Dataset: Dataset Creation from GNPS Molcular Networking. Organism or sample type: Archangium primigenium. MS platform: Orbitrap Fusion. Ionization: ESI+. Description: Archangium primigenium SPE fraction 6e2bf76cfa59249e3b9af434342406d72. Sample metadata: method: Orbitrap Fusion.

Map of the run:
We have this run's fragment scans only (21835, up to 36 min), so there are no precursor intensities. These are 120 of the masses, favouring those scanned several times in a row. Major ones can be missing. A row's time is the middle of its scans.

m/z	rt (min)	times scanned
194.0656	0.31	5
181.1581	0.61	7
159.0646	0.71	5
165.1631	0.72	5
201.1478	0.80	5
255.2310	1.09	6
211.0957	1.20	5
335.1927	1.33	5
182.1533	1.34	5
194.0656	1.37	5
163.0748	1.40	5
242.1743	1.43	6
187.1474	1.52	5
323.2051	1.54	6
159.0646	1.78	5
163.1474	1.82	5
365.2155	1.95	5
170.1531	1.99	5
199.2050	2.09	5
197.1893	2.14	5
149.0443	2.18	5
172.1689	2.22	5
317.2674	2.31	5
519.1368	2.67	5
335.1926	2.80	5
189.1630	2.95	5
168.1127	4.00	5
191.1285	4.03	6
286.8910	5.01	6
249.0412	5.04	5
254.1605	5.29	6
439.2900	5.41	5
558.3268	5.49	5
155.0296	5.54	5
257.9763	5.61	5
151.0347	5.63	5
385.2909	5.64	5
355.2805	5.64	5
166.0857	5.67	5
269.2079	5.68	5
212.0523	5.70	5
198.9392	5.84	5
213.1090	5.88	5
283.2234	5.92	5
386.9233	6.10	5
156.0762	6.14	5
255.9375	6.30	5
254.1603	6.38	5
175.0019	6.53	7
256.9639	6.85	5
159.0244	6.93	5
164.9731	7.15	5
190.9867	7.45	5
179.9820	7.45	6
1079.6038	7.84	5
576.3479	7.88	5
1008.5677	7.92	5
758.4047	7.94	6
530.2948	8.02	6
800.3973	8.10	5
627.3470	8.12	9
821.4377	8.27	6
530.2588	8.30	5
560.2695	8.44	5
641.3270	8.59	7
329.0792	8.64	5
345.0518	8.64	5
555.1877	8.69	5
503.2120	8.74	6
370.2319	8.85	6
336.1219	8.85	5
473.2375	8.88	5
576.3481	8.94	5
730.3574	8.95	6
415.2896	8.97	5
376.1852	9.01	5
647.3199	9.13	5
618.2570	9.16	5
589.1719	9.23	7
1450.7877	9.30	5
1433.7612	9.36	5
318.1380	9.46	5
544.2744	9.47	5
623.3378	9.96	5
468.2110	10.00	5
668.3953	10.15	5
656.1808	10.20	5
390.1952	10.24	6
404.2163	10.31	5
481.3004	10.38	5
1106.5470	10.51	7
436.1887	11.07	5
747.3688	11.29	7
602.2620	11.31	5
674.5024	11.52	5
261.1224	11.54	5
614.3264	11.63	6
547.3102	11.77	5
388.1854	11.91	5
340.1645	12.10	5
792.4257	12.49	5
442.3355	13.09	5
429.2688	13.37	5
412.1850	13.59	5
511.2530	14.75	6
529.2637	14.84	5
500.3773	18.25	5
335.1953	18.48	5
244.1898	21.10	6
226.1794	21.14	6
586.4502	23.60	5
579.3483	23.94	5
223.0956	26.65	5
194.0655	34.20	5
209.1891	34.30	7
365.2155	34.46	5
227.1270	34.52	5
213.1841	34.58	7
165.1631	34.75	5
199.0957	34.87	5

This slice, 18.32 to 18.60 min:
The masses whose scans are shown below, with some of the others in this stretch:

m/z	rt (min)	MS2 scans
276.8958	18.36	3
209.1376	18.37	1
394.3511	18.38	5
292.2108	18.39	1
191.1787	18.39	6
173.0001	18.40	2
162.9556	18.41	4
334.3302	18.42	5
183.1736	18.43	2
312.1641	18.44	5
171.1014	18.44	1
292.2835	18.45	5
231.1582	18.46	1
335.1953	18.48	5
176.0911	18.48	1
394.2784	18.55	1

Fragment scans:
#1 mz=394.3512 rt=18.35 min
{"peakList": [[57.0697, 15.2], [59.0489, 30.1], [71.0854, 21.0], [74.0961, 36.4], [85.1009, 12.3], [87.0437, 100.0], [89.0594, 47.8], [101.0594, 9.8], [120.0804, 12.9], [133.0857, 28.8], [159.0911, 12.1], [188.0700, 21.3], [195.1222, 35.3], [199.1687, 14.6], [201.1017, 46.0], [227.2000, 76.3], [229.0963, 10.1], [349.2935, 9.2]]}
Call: Best ion formula, uncertain: C21H48NO5+.
Assigned peaks:
- 57.0697 C4H9+
- 59.0489 C3H7O+
- 71.0854 C5H11+
- 85.1009 C6H13+
- 87.0437 C4H7O2+
- 101.0594 C5H9O2+
- 195.1222 C8H19O5+
- 199.1687 C12H23O2+
- 349.2935 C19H41O5+

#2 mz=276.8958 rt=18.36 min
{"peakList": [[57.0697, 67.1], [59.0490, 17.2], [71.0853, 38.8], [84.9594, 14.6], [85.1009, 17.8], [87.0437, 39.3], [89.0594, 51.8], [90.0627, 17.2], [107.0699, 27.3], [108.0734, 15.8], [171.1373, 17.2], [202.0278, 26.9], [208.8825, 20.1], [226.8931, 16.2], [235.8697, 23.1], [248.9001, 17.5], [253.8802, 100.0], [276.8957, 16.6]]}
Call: Precursor loses CO to 248.9001. Fragments with one fitting formula: 71.0853 C5H11+, 59.0490 C3H7O+, 57.0697 C4H9+.

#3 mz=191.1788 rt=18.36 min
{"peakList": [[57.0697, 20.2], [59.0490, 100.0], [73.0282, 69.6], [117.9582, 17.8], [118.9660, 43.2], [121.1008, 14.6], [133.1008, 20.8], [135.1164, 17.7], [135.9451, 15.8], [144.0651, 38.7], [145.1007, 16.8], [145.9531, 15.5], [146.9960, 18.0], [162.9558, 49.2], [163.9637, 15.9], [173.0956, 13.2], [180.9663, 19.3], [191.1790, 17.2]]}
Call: Best ion formula, uncertain: C14H23+. The call may need more than this one scan. Some main peaks are unassigned, so the spectrum may be mixed.

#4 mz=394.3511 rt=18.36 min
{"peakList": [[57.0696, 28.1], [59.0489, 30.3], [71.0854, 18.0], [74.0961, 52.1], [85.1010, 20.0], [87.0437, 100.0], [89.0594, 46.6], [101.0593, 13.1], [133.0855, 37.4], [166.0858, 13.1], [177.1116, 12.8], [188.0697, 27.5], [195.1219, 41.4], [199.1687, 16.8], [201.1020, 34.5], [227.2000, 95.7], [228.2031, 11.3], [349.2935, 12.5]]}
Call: Best ion formula, uncertain: C21H48NO5+.
Assigned peaks:
- 57.0696 C4H9+
- 59.0489 C3H7O+
- 71.0854 C5H11+
- 85.1010 C6H13+
- 87.0437 C4H7O2+
- 101.0593 C5H9O2+
- 195.1219 C8H19O5+
- 199.1687 C12H23O2+
- 349.2935 C19H41O5+

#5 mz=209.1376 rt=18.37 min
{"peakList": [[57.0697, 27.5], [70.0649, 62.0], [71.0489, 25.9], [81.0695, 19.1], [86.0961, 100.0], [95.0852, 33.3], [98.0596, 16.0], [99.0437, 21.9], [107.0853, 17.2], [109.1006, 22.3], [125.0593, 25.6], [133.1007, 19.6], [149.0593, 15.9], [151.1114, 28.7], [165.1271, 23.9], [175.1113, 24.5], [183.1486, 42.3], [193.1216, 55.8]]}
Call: Fragments with one fitting formula: 98.0596 C5H8NO+, 86.0961 C5H12N+, 70.0649 C4H8N+, 57.0697 C4H9+.

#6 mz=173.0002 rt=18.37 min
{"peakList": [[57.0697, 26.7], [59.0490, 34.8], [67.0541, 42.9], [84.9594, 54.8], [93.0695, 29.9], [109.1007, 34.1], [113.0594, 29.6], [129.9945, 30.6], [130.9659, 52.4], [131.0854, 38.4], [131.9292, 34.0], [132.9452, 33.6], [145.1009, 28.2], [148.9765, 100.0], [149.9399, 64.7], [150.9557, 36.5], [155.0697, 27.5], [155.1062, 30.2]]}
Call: Precursor loses HNCO to 129.9945.

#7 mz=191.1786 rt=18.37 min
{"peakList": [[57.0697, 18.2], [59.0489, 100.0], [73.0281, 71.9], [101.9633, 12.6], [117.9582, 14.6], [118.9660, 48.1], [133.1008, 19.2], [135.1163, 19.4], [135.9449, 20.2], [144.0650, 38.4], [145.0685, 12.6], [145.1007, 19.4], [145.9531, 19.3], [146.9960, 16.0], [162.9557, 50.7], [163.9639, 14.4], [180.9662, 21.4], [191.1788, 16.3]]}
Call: Best ion formula, uncertain: C14H23+. The call may need more than this one scan. Some main peaks are unassigned, so the spectrum may be mixed.

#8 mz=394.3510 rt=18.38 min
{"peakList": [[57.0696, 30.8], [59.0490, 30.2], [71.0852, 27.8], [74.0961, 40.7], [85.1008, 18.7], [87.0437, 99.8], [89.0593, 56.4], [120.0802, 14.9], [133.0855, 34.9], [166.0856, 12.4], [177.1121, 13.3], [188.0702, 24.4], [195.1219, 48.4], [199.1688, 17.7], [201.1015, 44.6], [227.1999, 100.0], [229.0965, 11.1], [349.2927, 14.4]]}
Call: Best ion formula, uncertain: C21H48NO5+.
Assigned peaks:
- 57.0696 C4H9+
- 59.0490 C3H7O+
- 71.0852 C5H11+
- 85.1008 C6H13+
- 87.0437 C4H7O2+
- 195.1219 C8H19O5+
- 199.1688 C12H23O2+
- 349.2927 C19H41O5+

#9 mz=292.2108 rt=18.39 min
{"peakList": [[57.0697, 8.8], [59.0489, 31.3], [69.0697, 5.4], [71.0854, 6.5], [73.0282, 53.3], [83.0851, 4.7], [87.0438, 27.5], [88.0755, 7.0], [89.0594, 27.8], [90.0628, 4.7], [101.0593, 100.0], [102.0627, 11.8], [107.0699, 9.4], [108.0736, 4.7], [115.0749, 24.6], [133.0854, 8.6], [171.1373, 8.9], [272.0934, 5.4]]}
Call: Best ion formula, uncertain: C14H30NO5+.
Assigned peaks:
- 57.0697 C4H9+
- 59.0489 C3H7O+
- 69.0697 C5H9+
- 71.0854 C5H11+
- 73.0282 C3H5O2+
- 83.0851 C6H11+
- 87.0438 C4H7O2+
- 89.0594 C4H9O2+
- 101.0593 C5H9O2+
- 107.0699 C4H11O3+
- 115.0749 C6H11O2+
- 133.0854 C6H13O3+
- 171.1373 C10H19O2+

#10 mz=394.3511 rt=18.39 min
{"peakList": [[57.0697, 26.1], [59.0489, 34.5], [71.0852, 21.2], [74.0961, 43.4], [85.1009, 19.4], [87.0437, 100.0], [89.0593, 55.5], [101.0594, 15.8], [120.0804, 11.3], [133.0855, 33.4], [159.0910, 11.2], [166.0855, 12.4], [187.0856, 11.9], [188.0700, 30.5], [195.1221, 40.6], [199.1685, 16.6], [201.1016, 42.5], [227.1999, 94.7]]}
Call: Best ion formula, uncertain: C21H48NO5+.
Assigned peaks:
- 57.0697 C4H9+
- 59.0489 C3H7O+
- 71.0852 C5H11+
- 85.1009 C6H13+
- 87.0437 C4H7O2+
- 101.0594 C5H9O2+
- 195.1221 C8H19O5+
- 199.1685 C12H23O2+

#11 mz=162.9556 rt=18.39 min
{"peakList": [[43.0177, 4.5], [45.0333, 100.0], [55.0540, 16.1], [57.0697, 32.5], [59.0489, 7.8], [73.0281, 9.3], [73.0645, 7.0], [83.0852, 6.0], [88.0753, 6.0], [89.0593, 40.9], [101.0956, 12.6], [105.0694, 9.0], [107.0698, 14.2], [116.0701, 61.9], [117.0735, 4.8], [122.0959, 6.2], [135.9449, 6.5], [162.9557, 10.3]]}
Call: Not annotated.

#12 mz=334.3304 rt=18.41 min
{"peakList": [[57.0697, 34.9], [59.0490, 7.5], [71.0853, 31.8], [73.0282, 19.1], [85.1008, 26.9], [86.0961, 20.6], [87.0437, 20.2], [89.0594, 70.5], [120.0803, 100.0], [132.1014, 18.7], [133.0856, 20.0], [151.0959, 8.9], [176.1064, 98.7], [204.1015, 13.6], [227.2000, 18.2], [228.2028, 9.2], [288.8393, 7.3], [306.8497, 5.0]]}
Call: Fragments with one fitting formula: 133.0856 C6H13O3+, 132.1014 C6H14NO2+, 120.0803 C8H10N+, 89.0594 C4H9O2+, 87.0437 C4H7O2+, 86.0961 C5H12N+, 85.1008 C6H13+, 73.0282 C3H5O2+, 71.0853 C5H11+, 59.0490 C3H7O+, 57.0697 C4H9+.

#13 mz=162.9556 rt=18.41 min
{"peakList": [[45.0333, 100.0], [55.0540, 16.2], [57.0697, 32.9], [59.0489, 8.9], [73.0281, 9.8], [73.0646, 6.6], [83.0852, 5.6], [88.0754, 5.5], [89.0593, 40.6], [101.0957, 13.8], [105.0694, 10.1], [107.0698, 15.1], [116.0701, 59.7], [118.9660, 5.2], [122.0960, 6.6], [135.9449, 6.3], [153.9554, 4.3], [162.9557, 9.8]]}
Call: Not annotated.

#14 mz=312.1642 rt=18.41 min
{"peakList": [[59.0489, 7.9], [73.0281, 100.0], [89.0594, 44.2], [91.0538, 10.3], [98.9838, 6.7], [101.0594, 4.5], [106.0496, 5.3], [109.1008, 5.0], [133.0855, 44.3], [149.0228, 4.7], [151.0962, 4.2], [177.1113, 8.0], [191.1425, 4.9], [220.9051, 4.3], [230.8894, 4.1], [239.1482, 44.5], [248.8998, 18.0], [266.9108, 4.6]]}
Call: Ion C12H26NO8+, likely [M+NH4]+ of C12H22O8; structure open.
Candidates for C12H22O8 [M+NH4]+, with the chance of each:
- 0.14 O=COCCOCCOCCOCCOCCOC=O (in silico)
- 0.07 O=C(O)CCOCCOCCOCCOCCC(=O)O
- 0.79 none of these
Assigned peaks:
- 59.0489 C3H7O+
- 73.0281 C3H5O2+
- 89.0594 C4H9O2+
- 91.0538 C7H7+
- 101.0594 C5H9O2+
- 109.1008 C8H13+
- 133.0855 C6H13O3+
- 149.0228 C8H5O3+
- 151.0962 C6H15O4+
- 177.1113 C8H17O4+
- 239.1482 C10H23O6+

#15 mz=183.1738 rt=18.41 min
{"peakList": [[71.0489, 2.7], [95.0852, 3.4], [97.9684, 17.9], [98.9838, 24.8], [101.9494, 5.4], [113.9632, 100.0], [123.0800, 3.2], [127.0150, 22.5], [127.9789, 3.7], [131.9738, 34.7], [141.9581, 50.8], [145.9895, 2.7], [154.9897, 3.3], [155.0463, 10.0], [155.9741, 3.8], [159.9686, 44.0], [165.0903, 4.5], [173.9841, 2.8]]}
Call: Best ion formula, uncertain: C12H23O+. The call may need more than this one scan. Some main peaks are unassigned, so the spectrum may be mixed.

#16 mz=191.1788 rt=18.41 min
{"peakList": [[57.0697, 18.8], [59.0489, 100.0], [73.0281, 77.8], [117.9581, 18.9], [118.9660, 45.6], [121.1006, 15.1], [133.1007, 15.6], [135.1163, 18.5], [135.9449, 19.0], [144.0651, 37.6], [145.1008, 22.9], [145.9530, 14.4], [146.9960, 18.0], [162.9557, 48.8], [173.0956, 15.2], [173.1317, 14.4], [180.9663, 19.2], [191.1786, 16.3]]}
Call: Best ion formula, uncertain: C14H23+. The call may need more than this one scan. Some main peaks are unassigned, so the spectrum may be mixed.

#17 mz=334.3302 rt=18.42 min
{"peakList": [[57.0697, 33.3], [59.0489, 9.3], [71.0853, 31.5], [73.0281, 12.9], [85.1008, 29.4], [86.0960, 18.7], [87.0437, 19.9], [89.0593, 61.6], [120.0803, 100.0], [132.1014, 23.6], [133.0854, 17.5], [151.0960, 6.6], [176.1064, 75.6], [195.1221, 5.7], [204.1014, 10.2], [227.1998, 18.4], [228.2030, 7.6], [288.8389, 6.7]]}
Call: Fragments with one fitting formula: 133.0854 C6H13O3+, 132.1014 C6H14NO2+, 120.0803 C8H10N+, 89.0593 C4H9O2+, 87.0437 C4H7O2+, 86.0960 C5H12N+, 85.1008 C6H13+, 73.0281 C3H5O2+, 71.0853 C5H11+, 59.0489 C3H7O+, 57.0697 C4H9+.

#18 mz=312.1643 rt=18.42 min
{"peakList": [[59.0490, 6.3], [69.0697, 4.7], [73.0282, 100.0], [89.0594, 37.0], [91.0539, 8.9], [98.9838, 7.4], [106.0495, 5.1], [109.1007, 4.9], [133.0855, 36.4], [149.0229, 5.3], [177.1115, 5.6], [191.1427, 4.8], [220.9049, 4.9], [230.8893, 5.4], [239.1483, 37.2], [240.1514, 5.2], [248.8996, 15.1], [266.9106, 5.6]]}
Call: Ion C12H26NO8+, likely [M+NH4]+ of C12H22O8; structure open.
Candidates for C12H22O8 [M+NH4]+, with the chance of each:
- 0.14 O=COCCOCCOCCOCCOCCOC=O (in silico)
- 0.07 O=C(O)CCOCCOCCOCCOCCC(=O)O
- 0.79 none of these
Assigned peaks:
- 59.0490 C3H7O+
- 69.0697 C5H9+
- 73.0282 C3H5O2+
- 89.0594 C4H9O2+
- 91.0539 C7H7+
- 109.1007 C8H13+
- 133.0855 C6H13O3+
- 149.0229 C8H5O3+
- 177.1115 C8H17O4+
- 239.1483 C10H23O6+

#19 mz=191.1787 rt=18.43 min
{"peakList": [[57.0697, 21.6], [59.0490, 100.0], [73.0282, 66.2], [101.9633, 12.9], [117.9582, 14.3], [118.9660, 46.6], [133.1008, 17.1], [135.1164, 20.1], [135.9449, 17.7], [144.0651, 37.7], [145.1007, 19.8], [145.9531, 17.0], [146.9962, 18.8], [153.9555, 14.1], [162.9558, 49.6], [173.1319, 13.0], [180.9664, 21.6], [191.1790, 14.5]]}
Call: Best ion formula, uncertain: C14H23+. The call may need more than this one scan. Some main peaks are unassigned, so the spectrum may be mixed.

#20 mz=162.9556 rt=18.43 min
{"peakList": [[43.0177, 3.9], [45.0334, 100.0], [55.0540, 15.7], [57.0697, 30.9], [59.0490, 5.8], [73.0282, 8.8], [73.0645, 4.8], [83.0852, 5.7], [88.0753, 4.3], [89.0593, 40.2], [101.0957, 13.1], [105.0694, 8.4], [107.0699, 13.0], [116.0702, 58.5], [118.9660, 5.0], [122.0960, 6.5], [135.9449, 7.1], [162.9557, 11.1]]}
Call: No annotation.

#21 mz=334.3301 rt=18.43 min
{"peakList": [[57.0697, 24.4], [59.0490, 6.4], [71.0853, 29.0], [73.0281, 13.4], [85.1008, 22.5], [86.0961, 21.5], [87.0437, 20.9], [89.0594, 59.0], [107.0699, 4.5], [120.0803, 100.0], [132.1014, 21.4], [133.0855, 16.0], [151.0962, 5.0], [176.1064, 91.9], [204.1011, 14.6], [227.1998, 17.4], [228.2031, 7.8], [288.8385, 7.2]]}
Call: Best ion formula, uncertain: C19H44NO3+. A better scan would help confirm this.
Assigned peaks:
- 57.0697 C4H9+
- 59.0490 C3H7O+
- 71.0853 C5H11+
- 73.0281 C3H5O2+
- 85.1008 C6H13+
- 87.0437 C4H7O2+
- 107.0699 C4H11O3+

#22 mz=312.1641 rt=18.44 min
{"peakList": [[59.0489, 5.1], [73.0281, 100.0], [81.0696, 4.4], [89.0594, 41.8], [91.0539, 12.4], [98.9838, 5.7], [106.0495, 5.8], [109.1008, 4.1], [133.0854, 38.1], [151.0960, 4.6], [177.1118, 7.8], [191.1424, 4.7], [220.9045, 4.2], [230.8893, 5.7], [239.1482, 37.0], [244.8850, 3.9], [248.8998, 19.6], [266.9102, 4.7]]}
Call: Ion C12H26NO8+, likely [M+NH4]+ of C12H22O8; structure open.
Candidates for C12H22O8 [M+NH4]+, with the chance of each:
- 0.14 O=COCCOCCOCCOCCOCCOC=O (in silico)
- 0.07 O=C(O)CCOCCOCCOCCOCCC(=O)O
- 0.79 none of these
Assigned peaks:
- 59.0489 C3H7O+
- 73.0281 C3H5O2+
- 81.0696 C6H9+
- 89.0594 C4H9O2+
- 91.0539 C7H7+
- 109.1008 C8H13+
- 133.0854 C6H13O3+
- 151.0960 C6H15O4+
- 177.1118 C8H17O4+
- 239.1482 C10H23O6+

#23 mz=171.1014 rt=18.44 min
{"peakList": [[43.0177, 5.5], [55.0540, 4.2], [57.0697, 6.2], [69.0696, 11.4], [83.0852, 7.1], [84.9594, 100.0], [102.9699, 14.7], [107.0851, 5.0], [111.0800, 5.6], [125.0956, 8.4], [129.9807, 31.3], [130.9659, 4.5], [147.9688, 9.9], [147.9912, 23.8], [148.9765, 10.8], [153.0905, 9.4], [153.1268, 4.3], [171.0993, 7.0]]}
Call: Fragments with one fitting formula: 153.0905 C9H13O2+, 125.0956 C8H13O+, 111.0800 C7H11O+, 107.0851 C8H11+, 83.0852 C6H11+, 69.0696 C5H9+, 57.0697 C4H9+, 43.0177 C2H3O+.

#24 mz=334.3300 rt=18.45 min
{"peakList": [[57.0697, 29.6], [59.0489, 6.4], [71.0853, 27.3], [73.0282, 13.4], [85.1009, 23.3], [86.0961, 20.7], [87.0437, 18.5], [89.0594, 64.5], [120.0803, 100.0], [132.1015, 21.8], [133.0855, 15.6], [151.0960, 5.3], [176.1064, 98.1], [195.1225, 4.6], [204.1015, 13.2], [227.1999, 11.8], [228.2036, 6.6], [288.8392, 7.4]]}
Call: Best ion formula, uncertain: C19H44NO3+. A better scan would help confirm this.
Assigned peaks:
- 57.0697 C4H9+
- 59.0489 C3H7O+
- 71.0853 C5H11+
- 73.0282 C3H5O2+
- 85.1009 C6H13+
- 87.0437 C4H7O2+

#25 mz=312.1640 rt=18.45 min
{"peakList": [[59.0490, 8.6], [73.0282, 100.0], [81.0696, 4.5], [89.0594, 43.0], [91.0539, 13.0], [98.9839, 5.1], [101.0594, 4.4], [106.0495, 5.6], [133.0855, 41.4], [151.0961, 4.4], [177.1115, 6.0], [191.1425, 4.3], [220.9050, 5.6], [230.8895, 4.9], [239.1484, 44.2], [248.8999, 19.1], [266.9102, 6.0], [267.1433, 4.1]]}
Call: Ion C12H26NO8+, likely [M+NH4]+ of C12H22O8; structure open.
Candidates for C12H22O8 [M+NH4]+, with the chance of each:
- 0.14 O=COCCOCCOCCOCCOCCOC=O (in silico)
- 0.07 O=C(O)CCOCCOCCOCCOCCC(=O)O
- 0.79 none of these
Assigned peaks:
- 59.0490 C3H7O+
- 73.0282 C3H5O2+
- 81.0696 C6H9+
- 89.0594 C4H9O2+
- 91.0539 C7H7+
- 101.0594 C5H9O2+
- 133.0855 C6H13O3+
- 151.0961 C6H15O4+
- 177.1115 C8H17O4+
- 239.1484 C10H23O6+
- 267.1433 C11H23O7+

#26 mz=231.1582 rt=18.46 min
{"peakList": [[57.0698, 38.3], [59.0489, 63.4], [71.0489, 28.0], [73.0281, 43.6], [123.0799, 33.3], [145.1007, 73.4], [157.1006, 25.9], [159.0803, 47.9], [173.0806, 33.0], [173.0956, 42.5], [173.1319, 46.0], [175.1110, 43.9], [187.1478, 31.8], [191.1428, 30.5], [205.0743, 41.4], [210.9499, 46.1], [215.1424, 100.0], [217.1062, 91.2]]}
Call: Best ion formula, uncertain: C12H23O4+.
Assigned peaks:
- 57.0698 C4H9+
- 59.0489 C3H7O+
- 71.0489 C4H7O+
- 73.0281 C3H5O2+
- 123.0799 C8H11O+
- 145.1007 C11H13+
- 173.0806 C8H13O4+

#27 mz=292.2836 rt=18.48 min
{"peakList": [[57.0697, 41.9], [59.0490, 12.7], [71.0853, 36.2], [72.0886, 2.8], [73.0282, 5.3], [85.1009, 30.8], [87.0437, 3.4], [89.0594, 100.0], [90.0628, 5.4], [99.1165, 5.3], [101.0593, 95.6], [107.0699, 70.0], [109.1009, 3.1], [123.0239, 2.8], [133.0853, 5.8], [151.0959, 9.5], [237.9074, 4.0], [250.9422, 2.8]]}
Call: Ion C16H38NO3+, likely [M+NH4]+ of C16H34O3; structure open. Class: Organooxygen compounds.
Candidates for C16H34O3 [M+NH4]+, with the chance of each:
- 0.10 2-(2-dodecoxyethoxy)ethanol, CCCCCCCCCCCCOCCOCCO
- 0.90 none of these
Assigned peaks:
- 57.0697 C4H9+
- 59.0490 C3H7O+
- 71.0853 C5H11+
- 73.0282 C3H5O2+
- 85.1009 C6H13+
- 99.1165 C7H15+
- 101.0593 C5H9O2+
- 107.0699 C4H11O3+

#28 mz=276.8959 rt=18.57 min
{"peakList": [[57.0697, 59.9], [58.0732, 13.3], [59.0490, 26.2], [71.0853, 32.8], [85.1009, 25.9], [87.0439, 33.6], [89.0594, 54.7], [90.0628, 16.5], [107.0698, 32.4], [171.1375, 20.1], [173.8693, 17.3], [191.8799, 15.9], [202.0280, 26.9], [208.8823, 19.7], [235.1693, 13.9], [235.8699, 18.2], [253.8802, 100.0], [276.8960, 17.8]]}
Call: Fragments with one fitting formula: 71.0853 C5H11+, 59.0490 C3H7O+, 57.0697 C4H9+.

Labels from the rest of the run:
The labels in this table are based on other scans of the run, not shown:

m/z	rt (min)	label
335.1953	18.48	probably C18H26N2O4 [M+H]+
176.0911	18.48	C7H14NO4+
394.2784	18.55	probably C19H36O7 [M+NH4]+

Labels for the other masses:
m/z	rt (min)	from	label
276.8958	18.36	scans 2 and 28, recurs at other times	not assigned (perhaps background, or a peak's tail)
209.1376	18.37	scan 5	not assigned
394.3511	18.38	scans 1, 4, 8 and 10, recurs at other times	tentatively C21H48NO5+ (perhaps background, or a peak's tail)
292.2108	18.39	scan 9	tentatively C14H30NO5+
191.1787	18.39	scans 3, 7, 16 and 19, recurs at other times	tentatively C14H23+ (the spectrum may be mixed) (perhaps background, or a peak's tail)
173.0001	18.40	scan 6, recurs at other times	not assigned (perhaps background, or a peak's tail)
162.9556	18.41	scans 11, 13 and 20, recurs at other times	not assigned (perhaps background, or a peak's tail)
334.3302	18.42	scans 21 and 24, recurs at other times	tentatively C19H44NO3+ (perhaps background, or a peak's tail)
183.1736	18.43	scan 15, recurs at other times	tentatively C12H23O+ (the spectrum may be mixed) (perhaps background, or a peak's tail)
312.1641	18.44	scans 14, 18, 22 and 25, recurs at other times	probably C12H22O8 [M+NH4]+ (perhaps background, or a peak's tail)
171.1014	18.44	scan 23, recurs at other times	not assigned (perhaps background, or a peak's tail)
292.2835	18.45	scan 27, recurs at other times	probably C16H34O3 [M+NH4]+ (perhaps background, or a peak's tail)
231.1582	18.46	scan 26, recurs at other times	tentatively C12H23O4+ (perhaps background, or a peak's tail)